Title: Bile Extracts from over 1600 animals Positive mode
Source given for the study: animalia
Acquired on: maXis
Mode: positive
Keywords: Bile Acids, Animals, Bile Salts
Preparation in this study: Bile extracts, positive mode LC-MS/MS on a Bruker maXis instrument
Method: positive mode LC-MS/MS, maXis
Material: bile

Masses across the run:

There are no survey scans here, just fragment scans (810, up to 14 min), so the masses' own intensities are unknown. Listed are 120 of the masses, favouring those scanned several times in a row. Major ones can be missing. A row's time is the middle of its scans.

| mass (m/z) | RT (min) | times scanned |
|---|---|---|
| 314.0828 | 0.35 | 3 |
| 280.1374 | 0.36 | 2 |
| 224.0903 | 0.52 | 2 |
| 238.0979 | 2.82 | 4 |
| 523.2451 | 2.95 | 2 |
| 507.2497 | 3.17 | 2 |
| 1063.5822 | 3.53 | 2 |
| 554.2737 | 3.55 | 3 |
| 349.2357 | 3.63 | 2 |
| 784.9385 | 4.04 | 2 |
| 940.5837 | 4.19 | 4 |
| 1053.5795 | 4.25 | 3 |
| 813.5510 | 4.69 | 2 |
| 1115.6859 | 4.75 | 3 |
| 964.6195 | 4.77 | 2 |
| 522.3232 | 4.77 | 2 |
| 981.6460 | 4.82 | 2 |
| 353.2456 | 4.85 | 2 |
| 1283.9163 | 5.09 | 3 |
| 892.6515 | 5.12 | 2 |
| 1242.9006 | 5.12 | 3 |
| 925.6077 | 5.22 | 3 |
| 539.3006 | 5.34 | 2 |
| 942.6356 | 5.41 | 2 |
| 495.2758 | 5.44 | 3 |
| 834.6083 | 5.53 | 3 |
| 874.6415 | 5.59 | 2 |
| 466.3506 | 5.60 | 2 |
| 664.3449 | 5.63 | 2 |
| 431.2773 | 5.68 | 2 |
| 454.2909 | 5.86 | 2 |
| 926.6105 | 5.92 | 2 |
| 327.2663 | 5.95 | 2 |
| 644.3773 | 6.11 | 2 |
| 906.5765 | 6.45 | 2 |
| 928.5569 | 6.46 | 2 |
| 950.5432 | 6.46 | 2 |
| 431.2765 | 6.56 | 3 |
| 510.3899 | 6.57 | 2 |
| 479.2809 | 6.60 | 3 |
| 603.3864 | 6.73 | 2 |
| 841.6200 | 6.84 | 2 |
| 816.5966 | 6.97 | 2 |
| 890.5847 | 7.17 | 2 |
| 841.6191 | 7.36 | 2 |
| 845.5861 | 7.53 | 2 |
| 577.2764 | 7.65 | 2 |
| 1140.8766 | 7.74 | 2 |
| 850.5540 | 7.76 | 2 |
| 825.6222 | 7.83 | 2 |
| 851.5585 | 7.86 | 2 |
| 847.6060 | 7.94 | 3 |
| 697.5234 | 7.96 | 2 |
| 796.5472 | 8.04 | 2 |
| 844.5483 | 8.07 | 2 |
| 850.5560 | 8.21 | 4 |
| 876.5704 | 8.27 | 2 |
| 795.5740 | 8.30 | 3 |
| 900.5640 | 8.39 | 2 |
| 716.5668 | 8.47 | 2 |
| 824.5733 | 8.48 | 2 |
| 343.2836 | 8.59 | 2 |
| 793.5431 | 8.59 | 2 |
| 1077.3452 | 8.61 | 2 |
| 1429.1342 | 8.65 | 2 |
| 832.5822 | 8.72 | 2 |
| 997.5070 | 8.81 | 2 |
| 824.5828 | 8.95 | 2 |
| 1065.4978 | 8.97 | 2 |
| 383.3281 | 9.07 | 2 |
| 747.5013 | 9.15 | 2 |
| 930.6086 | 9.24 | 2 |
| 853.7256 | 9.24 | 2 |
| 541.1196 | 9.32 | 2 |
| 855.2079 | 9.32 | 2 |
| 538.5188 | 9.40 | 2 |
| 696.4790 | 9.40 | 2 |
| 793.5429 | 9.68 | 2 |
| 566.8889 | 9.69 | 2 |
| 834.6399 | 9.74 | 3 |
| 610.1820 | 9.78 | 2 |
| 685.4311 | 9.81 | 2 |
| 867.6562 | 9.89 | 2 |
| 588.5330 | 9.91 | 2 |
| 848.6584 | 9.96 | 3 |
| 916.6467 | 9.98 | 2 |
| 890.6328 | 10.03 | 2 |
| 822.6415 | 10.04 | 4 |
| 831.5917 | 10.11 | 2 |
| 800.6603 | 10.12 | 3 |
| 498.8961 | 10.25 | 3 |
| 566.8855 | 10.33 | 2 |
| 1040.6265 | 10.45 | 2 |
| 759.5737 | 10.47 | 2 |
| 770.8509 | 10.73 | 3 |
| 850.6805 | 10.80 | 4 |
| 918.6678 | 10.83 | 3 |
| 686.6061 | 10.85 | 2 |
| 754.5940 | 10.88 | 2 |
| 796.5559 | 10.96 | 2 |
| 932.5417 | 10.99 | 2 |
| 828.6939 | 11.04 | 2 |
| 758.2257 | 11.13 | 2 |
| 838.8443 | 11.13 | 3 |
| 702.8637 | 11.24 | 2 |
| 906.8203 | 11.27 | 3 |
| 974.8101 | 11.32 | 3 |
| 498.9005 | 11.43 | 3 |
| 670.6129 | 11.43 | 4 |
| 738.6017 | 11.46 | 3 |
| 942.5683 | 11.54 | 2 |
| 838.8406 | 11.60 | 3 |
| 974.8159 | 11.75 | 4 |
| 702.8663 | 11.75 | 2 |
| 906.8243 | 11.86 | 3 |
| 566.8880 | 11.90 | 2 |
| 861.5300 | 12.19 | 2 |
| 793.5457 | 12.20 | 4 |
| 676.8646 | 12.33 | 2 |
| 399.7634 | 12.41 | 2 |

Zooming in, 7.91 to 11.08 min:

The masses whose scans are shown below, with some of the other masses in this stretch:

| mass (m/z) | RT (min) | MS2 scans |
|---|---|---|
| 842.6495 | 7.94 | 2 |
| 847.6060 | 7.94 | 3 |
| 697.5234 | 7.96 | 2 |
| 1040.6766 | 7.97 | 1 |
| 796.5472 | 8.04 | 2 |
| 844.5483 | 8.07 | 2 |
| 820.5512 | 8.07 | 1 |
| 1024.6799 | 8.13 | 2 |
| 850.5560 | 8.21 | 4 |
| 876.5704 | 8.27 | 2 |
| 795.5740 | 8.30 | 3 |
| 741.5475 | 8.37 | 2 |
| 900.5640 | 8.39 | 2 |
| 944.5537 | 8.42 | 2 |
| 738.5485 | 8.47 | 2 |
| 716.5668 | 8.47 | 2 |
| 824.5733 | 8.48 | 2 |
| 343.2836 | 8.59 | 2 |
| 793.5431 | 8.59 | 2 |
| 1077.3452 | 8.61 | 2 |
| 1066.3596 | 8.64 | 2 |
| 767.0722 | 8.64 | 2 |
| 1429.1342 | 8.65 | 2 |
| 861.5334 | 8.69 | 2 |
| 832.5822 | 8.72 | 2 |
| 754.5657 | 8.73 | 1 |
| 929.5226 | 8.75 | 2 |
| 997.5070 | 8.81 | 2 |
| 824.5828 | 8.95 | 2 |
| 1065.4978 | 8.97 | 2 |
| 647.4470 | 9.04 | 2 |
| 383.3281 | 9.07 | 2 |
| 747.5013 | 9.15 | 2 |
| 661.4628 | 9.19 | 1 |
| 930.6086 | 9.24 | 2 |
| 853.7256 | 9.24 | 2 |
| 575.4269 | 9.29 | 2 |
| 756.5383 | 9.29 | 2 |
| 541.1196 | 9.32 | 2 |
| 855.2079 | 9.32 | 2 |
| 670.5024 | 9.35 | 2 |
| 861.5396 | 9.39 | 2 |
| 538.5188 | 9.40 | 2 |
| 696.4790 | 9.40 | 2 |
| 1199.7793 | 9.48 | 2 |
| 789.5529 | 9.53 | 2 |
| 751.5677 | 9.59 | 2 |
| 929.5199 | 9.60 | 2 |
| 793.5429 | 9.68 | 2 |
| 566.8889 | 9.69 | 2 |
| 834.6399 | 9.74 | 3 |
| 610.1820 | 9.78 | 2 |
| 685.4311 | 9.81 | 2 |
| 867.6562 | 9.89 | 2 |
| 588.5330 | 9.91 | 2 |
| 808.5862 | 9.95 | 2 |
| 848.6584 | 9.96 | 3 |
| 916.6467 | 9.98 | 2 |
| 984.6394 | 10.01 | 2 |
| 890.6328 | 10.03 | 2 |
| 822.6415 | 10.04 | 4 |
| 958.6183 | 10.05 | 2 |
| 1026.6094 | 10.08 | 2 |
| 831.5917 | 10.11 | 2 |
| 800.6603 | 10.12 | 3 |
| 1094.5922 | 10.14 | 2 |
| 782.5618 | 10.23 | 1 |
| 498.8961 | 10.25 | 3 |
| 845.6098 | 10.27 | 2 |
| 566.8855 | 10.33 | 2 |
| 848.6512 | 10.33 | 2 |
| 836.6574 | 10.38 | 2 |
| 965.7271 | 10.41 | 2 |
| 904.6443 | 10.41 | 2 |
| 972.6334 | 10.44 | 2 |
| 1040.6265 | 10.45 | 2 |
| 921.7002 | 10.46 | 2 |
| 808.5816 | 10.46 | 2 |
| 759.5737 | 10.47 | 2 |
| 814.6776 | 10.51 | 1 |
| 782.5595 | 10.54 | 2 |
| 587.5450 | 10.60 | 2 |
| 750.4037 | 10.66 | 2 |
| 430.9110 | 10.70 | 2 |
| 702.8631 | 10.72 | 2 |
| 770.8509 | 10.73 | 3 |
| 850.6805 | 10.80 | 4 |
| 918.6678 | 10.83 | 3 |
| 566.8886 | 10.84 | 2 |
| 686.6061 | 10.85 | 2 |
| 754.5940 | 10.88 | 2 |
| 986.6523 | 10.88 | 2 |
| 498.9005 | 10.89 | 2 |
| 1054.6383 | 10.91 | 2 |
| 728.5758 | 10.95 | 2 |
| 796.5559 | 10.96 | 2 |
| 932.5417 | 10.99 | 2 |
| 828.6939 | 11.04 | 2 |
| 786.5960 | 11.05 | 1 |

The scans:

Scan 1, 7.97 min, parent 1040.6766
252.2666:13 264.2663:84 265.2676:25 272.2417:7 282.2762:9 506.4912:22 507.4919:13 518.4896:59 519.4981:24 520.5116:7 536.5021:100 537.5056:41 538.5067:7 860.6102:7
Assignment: Ion formula probably C52H98NO19+.
Peak formulas, by exact mass: 860.6102 C46H86NO13+; 518.4896 C34H64NO2+; 507.4919 C37H63+; 506.4912 C33H64NO2+; 282.2762 C18H36NO+; 264.2663 C18H34N+; 252.2666 C17H34N+

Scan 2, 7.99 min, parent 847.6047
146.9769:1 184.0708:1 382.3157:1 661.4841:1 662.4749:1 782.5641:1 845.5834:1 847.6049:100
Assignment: Ion formula probably C49H85NO8P+. What was isolated is the M+1 isotope of that ion.

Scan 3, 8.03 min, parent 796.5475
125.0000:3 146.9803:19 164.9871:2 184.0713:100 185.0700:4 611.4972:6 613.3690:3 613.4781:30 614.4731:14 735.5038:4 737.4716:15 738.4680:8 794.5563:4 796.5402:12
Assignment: Ion formula probably C42H80NNaO9P+.
Peak formulas, by exact mass: 796.5402 C42H80NNaO9P+ precursor; 738.4680 C38H70NNaO9P+ (loss of C4H10); 737.4716 C39H71NaO9P+ (loss of C3H9N); 146.9803 C2H5NaO4P+

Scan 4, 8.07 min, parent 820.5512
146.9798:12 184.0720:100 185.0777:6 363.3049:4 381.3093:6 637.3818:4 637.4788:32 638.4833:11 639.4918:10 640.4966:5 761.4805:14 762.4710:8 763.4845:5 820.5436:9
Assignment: Composition C44H80NNaO9P+; not identified further.
Peak formulas, by exact mass: 820.5436 C44H80NNaO9P+ precursor; 763.4845 C41H73NaO9P+ (loss of C3H7N); 762.4710 C40H70NNaO9P+ (loss of C4H10); 146.9798 C2H5NaO4P+

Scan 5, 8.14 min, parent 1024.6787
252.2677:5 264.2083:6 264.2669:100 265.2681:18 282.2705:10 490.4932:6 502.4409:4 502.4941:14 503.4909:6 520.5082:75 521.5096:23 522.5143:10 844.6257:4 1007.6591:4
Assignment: [M+H]+ of C52H97NO18; a weak lead is iGb3Cer d18:1/16:0, CCCCCCCCCCCCCC=CC(O)C(COC1OC(CO)C(OC2OC(CO)C(O)C(OC3OC(CO)C(O)C(O)C3O)C2O)C(O)C1O)NC(=O)CCCCCCCCCCCCCCC or something close to it. Much of the strong signal is not assigned to this ion.

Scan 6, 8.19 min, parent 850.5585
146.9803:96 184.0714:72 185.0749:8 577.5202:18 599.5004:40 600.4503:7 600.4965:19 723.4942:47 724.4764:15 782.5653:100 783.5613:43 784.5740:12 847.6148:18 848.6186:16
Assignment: Ion formula probably C45H82NNaO10P+. This ion alone may not settle the call.
Peak formulas, by exact mass: 577.5202 C37H69O4+; 146.9803 C2H5NaO4P+

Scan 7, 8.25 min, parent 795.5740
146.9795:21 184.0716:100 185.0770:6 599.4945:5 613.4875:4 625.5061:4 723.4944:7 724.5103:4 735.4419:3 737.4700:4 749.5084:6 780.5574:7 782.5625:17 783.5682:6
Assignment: Ion formula probably C45H81NO8P+.

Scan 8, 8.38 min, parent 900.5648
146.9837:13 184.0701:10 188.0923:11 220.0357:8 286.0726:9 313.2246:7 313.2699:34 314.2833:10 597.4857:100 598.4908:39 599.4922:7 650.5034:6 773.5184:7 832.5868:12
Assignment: Ion formula probably C47H83NO13P+. A better scan would help confirm this.
Peak formulas, by exact mass: 314.2833 C22H36N+; 313.2699 C19H37O3+; 220.0357 C7H11NO5P+; 188.0923 C8H14NO4+; 146.9837 C4H4O4P+

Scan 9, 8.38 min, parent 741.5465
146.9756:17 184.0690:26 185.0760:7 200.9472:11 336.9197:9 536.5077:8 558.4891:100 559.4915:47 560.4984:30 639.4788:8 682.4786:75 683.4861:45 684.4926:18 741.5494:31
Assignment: Likely formula C39H79N2O7P ([M+Na]+, ion C39H79N2NaO7P+). A better scan would help confirm this.
Peak formulas, by exact mass: 741.5494 C39H79N2NaO7P+ precursor; 684.4926 C36H72NNaO7P+ (loss of C3H7N); 682.4786 C36H70NNaO7P+ (loss of C3H9N)

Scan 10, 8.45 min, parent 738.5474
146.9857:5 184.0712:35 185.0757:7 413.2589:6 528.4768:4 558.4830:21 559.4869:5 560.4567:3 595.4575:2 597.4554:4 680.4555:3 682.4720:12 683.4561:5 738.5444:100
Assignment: Tentatively the lipid PC O-34:5 (C42H76NO7P, [M+H]+). A better scan would help confirm this.
Peak formulas, by exact mass: 738.5444 C42H77NO7P+ precursor; 682.4720 C38H69NO7P+ (loss of C4H8); 680.4555 C38H67NO7P+ (loss of C4H10); 558.4830 C36H64NO3+; 528.4768 C35H62NO2+; 184.0712 C5H15NO4P+

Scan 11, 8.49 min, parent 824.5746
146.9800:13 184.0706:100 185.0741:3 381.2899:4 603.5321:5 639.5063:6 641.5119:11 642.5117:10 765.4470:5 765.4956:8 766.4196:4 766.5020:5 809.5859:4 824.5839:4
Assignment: Ion formula probably C46H83NO9P+. Class: Glycerophospholipids. A better scan would help confirm this.
Peak formulas, by exact mass: 824.5839 C46H83NO9P+ precursor; 766.5020 C42H73NO9P+ (loss of C4H10); 765.4956 C43H74O9P+ (loss of C3H9N); 603.5321 C39H71O4+; 184.0706 C5H15NO4P+

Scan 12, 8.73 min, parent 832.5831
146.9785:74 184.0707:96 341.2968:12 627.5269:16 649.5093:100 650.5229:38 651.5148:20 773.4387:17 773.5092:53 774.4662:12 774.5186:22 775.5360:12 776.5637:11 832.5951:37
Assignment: Ion formula probably C46H84NNaO8P+.
Peak formulas, by exact mass: 773.5092 C43H75NaO8P+ (loss of C3H9N)

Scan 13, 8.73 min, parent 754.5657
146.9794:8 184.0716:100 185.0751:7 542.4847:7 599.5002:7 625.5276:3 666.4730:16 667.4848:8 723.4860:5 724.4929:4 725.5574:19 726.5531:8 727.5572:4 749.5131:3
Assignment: Ion formula probably C43H81NO7P+. A better scan would help confirm this.
Peak formulas, by exact mass: 599.5002 C39H67O4+; 184.0716 C5H15NO4P+

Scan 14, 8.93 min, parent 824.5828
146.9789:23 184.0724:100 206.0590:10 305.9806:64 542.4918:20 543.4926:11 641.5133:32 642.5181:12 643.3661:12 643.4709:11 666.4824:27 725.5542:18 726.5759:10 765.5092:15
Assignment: Likely formula C46H82NO9P ([M+H]+, ion C46H83NO9P+). Class: Glycerophospholipids. A better scan would help confirm this.
Peak formulas, by exact mass: 765.5092 C43H74O9P+ (loss of C3H9N); 726.5759 C42H81NO6P+ (loss of C4H2O3); 666.4824 C38H69NO6P+; 543.4926 C33H67O5+; 542.4918 C36H64NO2+; 206.0590 C14H8NO+; 184.0724 C5H15NO4P+

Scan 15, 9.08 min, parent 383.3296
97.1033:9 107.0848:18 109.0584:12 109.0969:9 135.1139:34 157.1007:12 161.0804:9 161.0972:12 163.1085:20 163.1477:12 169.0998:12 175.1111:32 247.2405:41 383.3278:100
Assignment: Composition C27H43O+; not identified further. A better scan would help confirm this.

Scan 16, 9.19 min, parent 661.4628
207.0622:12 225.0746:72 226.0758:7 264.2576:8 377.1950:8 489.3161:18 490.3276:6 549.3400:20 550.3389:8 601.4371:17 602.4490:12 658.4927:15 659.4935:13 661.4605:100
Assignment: Losses from the precursor: C2H4O2 to 601.4371. Ranked ion formulas (unconfirmed): C37H66NaO8+ 0.10. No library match.

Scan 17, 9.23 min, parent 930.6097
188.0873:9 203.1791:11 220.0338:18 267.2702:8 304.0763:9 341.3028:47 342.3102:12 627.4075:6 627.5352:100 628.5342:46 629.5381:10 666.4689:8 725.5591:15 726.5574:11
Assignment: Likely formula C49H88NO13P ([M+H]+, ion C49H89NO13P+). Class: Glycerophospholipids.
Peak formulas, by exact mass: 628.5342 C37H75NO4P+; 627.5352 C41H71O4+; 627.4075 C34H59O10+; 341.3028 C21H41O3+; 220.0338 C7H11NO5P+; 203.1791 C15H23+

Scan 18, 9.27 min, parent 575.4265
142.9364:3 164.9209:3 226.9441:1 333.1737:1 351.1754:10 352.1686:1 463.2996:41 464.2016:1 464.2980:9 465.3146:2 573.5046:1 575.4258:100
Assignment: Ion formula probably C33H60NaO6+. A better scan would help confirm this.
Peak formulas, by exact mass: 575.4258 C33H60NaO6+ precursor; 463.2996 C25H44NaO6+; 351.1754 C17H28NaO6+
Possible structures for C33H60O6 [M+Na]+ (probability): tris(2-ethylhexyl) cyclohexane-1,2,4-tricarboxylate, CCCCC(CC)COC(=O)C1CCC(C(=O)OCC(CC)CCCC)C(C(=O)OCC(CC)CCCC)C1, p=0.09; tris(2-ethylhexyl) cyclohexane-1,3,5-tricarboxylate, CCCCC(CC)COC(=O)C1CC(C(=O)OCC(CC)CCCC)CC(C(=O)OCC(CC)CCCC)C1, p=0.04; tris(6-methylheptyl) cyclohexane-1,2,4-tricarboxylate, CC(C)CCCCCOC(=O)C1CCC(C(=O)OCCCCCC(C)C)C(C(=O)OCCCCCC(C)C)C1, p=0.04; tris(6-methylheptyl) cyclohexane-1,3,5-tricarboxylate, CC(C)CCCCCOC(=O)C1CC(C(=O)OCCCCCC(C)C)CC(C(=O)OCCCCCC(C)C)C1, p=0.03; tris(2-ethylhexyl) cyclohexane-1,2,3-tricarboxylate, CCCCC(CC)COC(=O)C1CCCC(C(=O)OCC(CC)CCCC)C1C(=O)OCC(CC)CCCC, p=0.03; other, p=0.77

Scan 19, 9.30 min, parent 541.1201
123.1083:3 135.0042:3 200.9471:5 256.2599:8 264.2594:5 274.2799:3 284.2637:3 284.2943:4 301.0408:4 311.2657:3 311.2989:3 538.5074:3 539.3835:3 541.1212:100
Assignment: Reads as siloxane background ion. A better scan would help confirm this.

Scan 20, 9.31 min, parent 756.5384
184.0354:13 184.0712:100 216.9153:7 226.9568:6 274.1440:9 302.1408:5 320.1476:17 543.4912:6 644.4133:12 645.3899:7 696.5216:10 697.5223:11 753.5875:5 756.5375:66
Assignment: Ranked ion formulas (unconfirmed): C38H79NO11P+ 0.08. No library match.

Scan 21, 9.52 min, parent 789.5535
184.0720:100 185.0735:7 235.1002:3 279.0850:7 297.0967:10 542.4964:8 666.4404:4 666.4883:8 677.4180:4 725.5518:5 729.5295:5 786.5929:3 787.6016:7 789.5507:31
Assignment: Tentatively the lipid SM 40:8;O3 (C45H77N2O7P, [M+H]+).
Peak formulas, by exact mass: 789.5507 C45H78N2O7P+ precursor; 729.5295 C43H74N2O5P+ (loss of C2H4O2); 666.4883 C38H69NO6P+; 666.4404 C37H65NO7P+; 184.0720 C5H15NO4P+

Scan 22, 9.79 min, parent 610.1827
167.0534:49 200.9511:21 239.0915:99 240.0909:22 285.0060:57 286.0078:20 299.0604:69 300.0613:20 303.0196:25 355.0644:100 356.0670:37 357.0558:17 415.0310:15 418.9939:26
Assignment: Reads as siloxane background ion.

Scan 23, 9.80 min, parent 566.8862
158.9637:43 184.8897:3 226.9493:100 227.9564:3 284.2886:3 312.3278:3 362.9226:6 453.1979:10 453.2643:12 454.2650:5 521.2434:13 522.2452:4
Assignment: Reads as salt cluster ion.

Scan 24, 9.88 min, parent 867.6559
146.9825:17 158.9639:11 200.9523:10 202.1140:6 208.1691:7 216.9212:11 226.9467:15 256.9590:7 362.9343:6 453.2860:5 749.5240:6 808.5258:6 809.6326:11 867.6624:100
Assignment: Ion formula probably C49H92N2O8P+.
Peak formulas, by exact mass: 867.6624 C49H92N2O8P+ precursor; 809.6326 C48H90O7P+ (loss of CH2N2O); 208.1691 C13H22NO+; 146.9825 C4H4O4P+

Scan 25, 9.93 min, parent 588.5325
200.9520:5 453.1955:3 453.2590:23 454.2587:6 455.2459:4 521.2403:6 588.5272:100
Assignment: Ion formula probably C38H70NO3+. A better scan would help confirm this.

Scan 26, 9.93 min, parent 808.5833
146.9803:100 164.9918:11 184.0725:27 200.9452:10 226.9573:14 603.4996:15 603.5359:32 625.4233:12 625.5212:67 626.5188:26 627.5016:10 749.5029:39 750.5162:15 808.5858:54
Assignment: Composition C44H84NNaO8P+; not identified further.
Peak formulas, by exact mass: 808.5858 C44H84NNaO8P+ precursor; 749.5029 C41H75NaO8P+ (loss of C3H9N); 625.4233 C35H62O7P+; 603.5359 C39H71O4+; 164.9918 C2H7NaO5P+; 146.9803 C2H5NaO4P+

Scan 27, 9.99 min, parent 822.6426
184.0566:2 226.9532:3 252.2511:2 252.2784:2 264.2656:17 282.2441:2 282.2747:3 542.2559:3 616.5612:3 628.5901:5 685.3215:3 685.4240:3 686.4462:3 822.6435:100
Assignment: Tentatively the lipid HexCer 40:1;O3 (C46H89NO9, [M+Na]+).
Peak formulas, by exact mass: 822.6435 C46H89NNaO9+ precursor; 282.2747 C18H36NO+; 184.0566 C6H11NNaO4+

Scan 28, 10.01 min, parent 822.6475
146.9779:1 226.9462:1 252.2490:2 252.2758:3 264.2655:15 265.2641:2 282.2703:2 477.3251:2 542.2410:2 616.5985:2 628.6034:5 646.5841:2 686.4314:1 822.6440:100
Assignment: Tentatively the lipid HexCer 40:1;O3 (C46H89NO9, [M+Na]+). A better scan would help confirm this.
Peak formulas, by exact mass: 822.6440 C46H89NNaO9+ precursor; 628.6034 C42H78NO2+

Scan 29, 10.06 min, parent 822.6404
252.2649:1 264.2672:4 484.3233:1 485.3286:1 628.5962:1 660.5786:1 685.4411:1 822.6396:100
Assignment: Tentatively the lipid HexCer 40:1;O3 (C46H89NO9, [M+Na]+). This ion alone may not settle the call.
Peak formulas, by exact mass: 822.6396 C46H89NNaO9+ precursor; 252.2649 C17H34N+

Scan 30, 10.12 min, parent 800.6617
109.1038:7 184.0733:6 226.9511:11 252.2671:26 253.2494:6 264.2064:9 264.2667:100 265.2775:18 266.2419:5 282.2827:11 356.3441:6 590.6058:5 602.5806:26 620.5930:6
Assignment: Appears at about the same time as scan 27, and the two masses fit one molecule, C46H89NO9, as [M+Na]+ there and [M+H]+ here. Likely the lipid HexCer 40:1;O3 (C46H89NO9, [M+H]+).
Peak formulas, by exact mass: 620.5930 C40H78NO3+; 602.5806 C40H76NO2+; 264.2667 C18H34N+; 253.2494 C17H33O+; 252.2671 C17H34N+

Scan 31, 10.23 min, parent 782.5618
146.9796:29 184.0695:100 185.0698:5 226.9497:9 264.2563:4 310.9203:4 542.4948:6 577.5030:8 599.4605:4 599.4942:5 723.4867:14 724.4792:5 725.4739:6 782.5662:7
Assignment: Ion formula probably C42H82NNaO8P+. A better scan would help confirm this.
Peak formulas, by exact mass: 782.5662 C42H82NNaO8P+ precursor; 724.4792 C38H72NNaO8P+ (loss of C4H10); 723.4867 C39H73NaO8P+ (loss of C3H9N); 542.4948 C36H64NO2+; 146.9796 C2H5NaO4P+

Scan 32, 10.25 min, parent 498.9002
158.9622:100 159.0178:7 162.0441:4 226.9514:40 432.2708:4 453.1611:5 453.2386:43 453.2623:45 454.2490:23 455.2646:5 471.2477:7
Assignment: Reads as salt cluster ion. A better scan would help confirm this.

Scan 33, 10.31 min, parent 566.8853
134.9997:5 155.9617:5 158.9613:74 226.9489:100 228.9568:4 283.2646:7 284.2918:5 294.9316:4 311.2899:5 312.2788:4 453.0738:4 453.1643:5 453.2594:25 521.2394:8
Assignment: Reads as salt cluster ion.

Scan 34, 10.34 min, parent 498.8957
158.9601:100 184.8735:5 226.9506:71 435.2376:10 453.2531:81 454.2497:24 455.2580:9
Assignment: Reads as inorganic or metal-containing ion. A better scan would help confirm this.

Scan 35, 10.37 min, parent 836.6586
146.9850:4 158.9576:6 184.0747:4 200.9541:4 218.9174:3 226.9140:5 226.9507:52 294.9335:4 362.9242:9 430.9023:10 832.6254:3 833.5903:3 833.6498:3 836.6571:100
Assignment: Ion formula probably C49H91NO7P+. A better scan would help confirm this.

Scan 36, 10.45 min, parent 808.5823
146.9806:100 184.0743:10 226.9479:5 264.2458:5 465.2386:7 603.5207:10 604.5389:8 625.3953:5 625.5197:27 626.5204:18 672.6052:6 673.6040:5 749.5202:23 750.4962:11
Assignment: Ion formula probably C46H83NO8P+.

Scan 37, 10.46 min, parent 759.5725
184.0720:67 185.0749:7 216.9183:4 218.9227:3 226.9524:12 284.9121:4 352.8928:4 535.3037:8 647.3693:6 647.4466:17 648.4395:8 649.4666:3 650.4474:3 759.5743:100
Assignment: Tentatively the lipid PC 34:2 (C42H80NO8P, [M+H]+). What was isolated is the M+1 isotope of that ion.

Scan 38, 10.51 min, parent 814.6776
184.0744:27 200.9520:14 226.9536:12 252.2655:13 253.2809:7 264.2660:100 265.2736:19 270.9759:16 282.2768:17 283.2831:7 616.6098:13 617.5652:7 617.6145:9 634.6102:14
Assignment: Likely formula C47H91NO9 ([M+H]+, ion C47H92NO9+). Class: Sphingolipids.
Peak formulas, by exact mass: 634.6102 C41H80NO3+; 617.6145 C42H81O2+; 617.5652 C37H77O6+; 282.2768 C18H36NO+; 264.2660 C18H34N+; 252.2655 C17H34N+

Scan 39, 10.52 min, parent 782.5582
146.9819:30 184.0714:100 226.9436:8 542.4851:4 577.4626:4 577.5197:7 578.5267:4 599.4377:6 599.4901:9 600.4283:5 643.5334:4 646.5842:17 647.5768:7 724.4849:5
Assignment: Ion formula probably C42H82NNaO8P+. A better scan would help confirm this.
Peak formulas, by exact mass: 724.4849 C38H72NNaO8P+ (loss of C4H10); 646.5842 C38H81NO4P+; 600.4283 C31H64NNaO6P+; 577.5197 C37H69O4+

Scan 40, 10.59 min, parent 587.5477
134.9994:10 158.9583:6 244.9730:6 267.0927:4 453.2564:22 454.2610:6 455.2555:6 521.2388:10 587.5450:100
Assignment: Reads as inorganic or metal-containing ion. A better scan would help confirm this.

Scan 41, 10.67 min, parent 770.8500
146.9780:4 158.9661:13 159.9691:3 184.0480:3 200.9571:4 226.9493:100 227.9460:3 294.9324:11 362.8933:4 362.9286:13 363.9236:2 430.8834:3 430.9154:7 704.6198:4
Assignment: Reads as salt cluster ion.

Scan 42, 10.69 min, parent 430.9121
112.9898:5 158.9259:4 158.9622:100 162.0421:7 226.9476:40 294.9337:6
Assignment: Reads as salt cluster ion.

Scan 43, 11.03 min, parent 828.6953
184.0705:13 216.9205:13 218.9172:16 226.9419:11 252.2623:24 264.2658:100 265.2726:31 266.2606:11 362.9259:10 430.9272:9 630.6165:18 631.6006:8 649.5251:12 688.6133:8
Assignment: Likely the lipid HexCer 42:1;O3 (C48H93NO9, [M+H]+).
Peak formulas, by exact mass: 649.5251 C36H73O9+; 631.6006 C42H79O3+; 630.6165 C42H80NO2+; 264.2658 C18H34N+

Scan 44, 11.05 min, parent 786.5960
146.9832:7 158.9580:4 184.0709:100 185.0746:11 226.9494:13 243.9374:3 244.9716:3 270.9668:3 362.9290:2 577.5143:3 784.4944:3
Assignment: Composition C44H85NO8P+; not identified further. Class: Glycerophospholipids.
Peak formulas, by exact mass: 184.0709 C5H15NO4P+; 146.9832 C4H4O4P+

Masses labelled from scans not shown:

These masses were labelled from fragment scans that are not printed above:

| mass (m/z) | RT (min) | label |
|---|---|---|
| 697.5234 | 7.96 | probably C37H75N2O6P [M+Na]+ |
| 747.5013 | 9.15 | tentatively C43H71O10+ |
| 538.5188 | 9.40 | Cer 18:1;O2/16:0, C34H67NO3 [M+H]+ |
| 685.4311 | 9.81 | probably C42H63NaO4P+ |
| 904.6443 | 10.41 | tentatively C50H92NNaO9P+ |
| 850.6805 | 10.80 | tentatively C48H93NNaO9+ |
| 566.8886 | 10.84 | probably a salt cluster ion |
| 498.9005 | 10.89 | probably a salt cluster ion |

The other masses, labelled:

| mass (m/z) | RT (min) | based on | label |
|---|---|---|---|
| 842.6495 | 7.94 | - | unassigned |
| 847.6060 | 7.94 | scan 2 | perhaps an isotope peak of C49H85NO8P+ |
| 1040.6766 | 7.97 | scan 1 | tentatively C52H98NO19+ |
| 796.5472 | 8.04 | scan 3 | tentatively C42H80NNaO9P+ |
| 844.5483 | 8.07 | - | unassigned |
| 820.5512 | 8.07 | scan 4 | C44H80NNaO9P+ |
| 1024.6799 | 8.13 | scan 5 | tentatively iGb3Cer d18:1/16:0 or an isomer, C52H97NO18 [M+H]+ (the spectrum may be mixed) |
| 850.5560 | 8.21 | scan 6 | tentatively C45H82NNaO10P+ |
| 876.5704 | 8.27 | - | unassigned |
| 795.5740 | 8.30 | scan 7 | perhaps an isotope peak of C45H81NO8P+ |
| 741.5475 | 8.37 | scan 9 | probably C39H79N2O7P [M+Na]+ |
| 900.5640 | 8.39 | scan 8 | tentatively C47H83NO13P+ |
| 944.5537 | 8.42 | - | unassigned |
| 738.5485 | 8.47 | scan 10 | tentatively PC O-34:5, C42H76NO7P [M+H]+ |
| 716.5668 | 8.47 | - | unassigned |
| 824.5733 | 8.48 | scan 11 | tentatively C46H83NO9P+ |
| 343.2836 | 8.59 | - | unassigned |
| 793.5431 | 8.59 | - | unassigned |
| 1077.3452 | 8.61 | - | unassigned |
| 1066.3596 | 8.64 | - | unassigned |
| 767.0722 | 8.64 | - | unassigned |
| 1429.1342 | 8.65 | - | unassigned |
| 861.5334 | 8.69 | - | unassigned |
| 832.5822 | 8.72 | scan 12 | tentatively C46H84NNaO8P+ |
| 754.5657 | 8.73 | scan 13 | tentatively C43H81NO7P+ |
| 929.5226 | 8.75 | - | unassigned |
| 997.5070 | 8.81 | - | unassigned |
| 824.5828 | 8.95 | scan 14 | probably C46H82NO9P [M+H]+ |
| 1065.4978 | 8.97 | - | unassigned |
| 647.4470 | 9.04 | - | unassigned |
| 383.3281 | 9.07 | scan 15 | probably C27H43O+ |
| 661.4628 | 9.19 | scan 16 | unassigned |
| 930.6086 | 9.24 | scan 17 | probably C49H88NO13P [M+H]+ |
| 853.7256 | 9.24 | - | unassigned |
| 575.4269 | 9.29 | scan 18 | tentatively C33H60NaO6+ |
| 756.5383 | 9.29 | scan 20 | unassigned |
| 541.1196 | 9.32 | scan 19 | probably a siloxane background ion |
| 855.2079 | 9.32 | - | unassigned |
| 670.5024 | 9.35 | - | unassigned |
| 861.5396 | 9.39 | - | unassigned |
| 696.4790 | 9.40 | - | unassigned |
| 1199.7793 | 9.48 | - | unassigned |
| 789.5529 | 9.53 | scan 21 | tentatively SM 40:8;O3, C45H77N2O7P [M+H]+ |
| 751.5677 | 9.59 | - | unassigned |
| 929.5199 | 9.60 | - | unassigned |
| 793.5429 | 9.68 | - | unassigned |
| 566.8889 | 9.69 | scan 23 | probably a salt cluster ion |
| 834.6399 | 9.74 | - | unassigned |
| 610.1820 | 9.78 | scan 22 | probably a siloxane background ion |
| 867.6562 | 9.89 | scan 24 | tentatively C49H92N2O8P+ |
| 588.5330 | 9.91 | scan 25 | tentatively C38H70NO3+ |
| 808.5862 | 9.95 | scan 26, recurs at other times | C44H84NNaO8P+ (perhaps background, or a peak's tail) |
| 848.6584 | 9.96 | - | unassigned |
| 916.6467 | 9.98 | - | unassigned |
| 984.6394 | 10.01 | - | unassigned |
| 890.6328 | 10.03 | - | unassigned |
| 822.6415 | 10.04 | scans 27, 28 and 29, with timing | probably [M+Na]+ of the molecule that gives 800.6603 (likely HexCer 40:1;O3) |
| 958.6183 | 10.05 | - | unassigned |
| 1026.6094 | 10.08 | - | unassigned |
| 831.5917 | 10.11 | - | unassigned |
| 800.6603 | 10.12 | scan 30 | likely HexCer 40:1;O3, C46H89NO9 [M+H]+ |
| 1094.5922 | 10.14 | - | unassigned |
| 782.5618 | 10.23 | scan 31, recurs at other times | tentatively C42H82NNaO8P+ (perhaps background, or a peak's tail) |
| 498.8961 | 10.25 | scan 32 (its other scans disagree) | probably a salt cluster ion |
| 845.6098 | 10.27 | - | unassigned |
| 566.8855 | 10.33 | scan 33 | probably a salt cluster ion |
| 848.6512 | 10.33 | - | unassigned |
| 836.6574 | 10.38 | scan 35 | tentatively C49H91NO7P+ |
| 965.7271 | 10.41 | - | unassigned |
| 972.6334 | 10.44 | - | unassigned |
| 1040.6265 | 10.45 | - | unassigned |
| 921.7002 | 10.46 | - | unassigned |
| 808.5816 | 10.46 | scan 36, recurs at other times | tentatively C46H83NO8P+ (perhaps background, or a peak's tail) |
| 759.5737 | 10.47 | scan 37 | perhaps an isotope peak of C42H81NO8P+ |
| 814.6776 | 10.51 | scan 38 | probably C47H91NO9 [M+H]+ |
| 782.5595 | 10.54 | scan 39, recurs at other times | tentatively C42H82NNaO8P+ (perhaps background, or a peak's tail) |
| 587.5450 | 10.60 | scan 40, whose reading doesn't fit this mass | unassigned |
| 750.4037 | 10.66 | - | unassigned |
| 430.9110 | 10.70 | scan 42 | probably a salt cluster ion |
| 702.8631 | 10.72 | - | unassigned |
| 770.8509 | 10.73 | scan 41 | probably a salt cluster ion |
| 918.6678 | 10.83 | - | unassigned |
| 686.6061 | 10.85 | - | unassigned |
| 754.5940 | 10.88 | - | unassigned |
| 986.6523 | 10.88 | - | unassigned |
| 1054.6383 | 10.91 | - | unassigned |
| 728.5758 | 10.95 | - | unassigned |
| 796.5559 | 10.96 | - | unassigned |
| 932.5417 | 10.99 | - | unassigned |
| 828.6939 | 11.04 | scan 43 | likely HexCer 42:1;O3, C48H93NO9 [M+H]+ |
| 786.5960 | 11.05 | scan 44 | C44H85NO8P+ |

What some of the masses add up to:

- At 10.12 min, 2 masses probably come from one molecule, likely HexCer 40:1;O3 (C46H89NO9): 800.6603 [M+H]+ and 822.6415 [M+Na]+.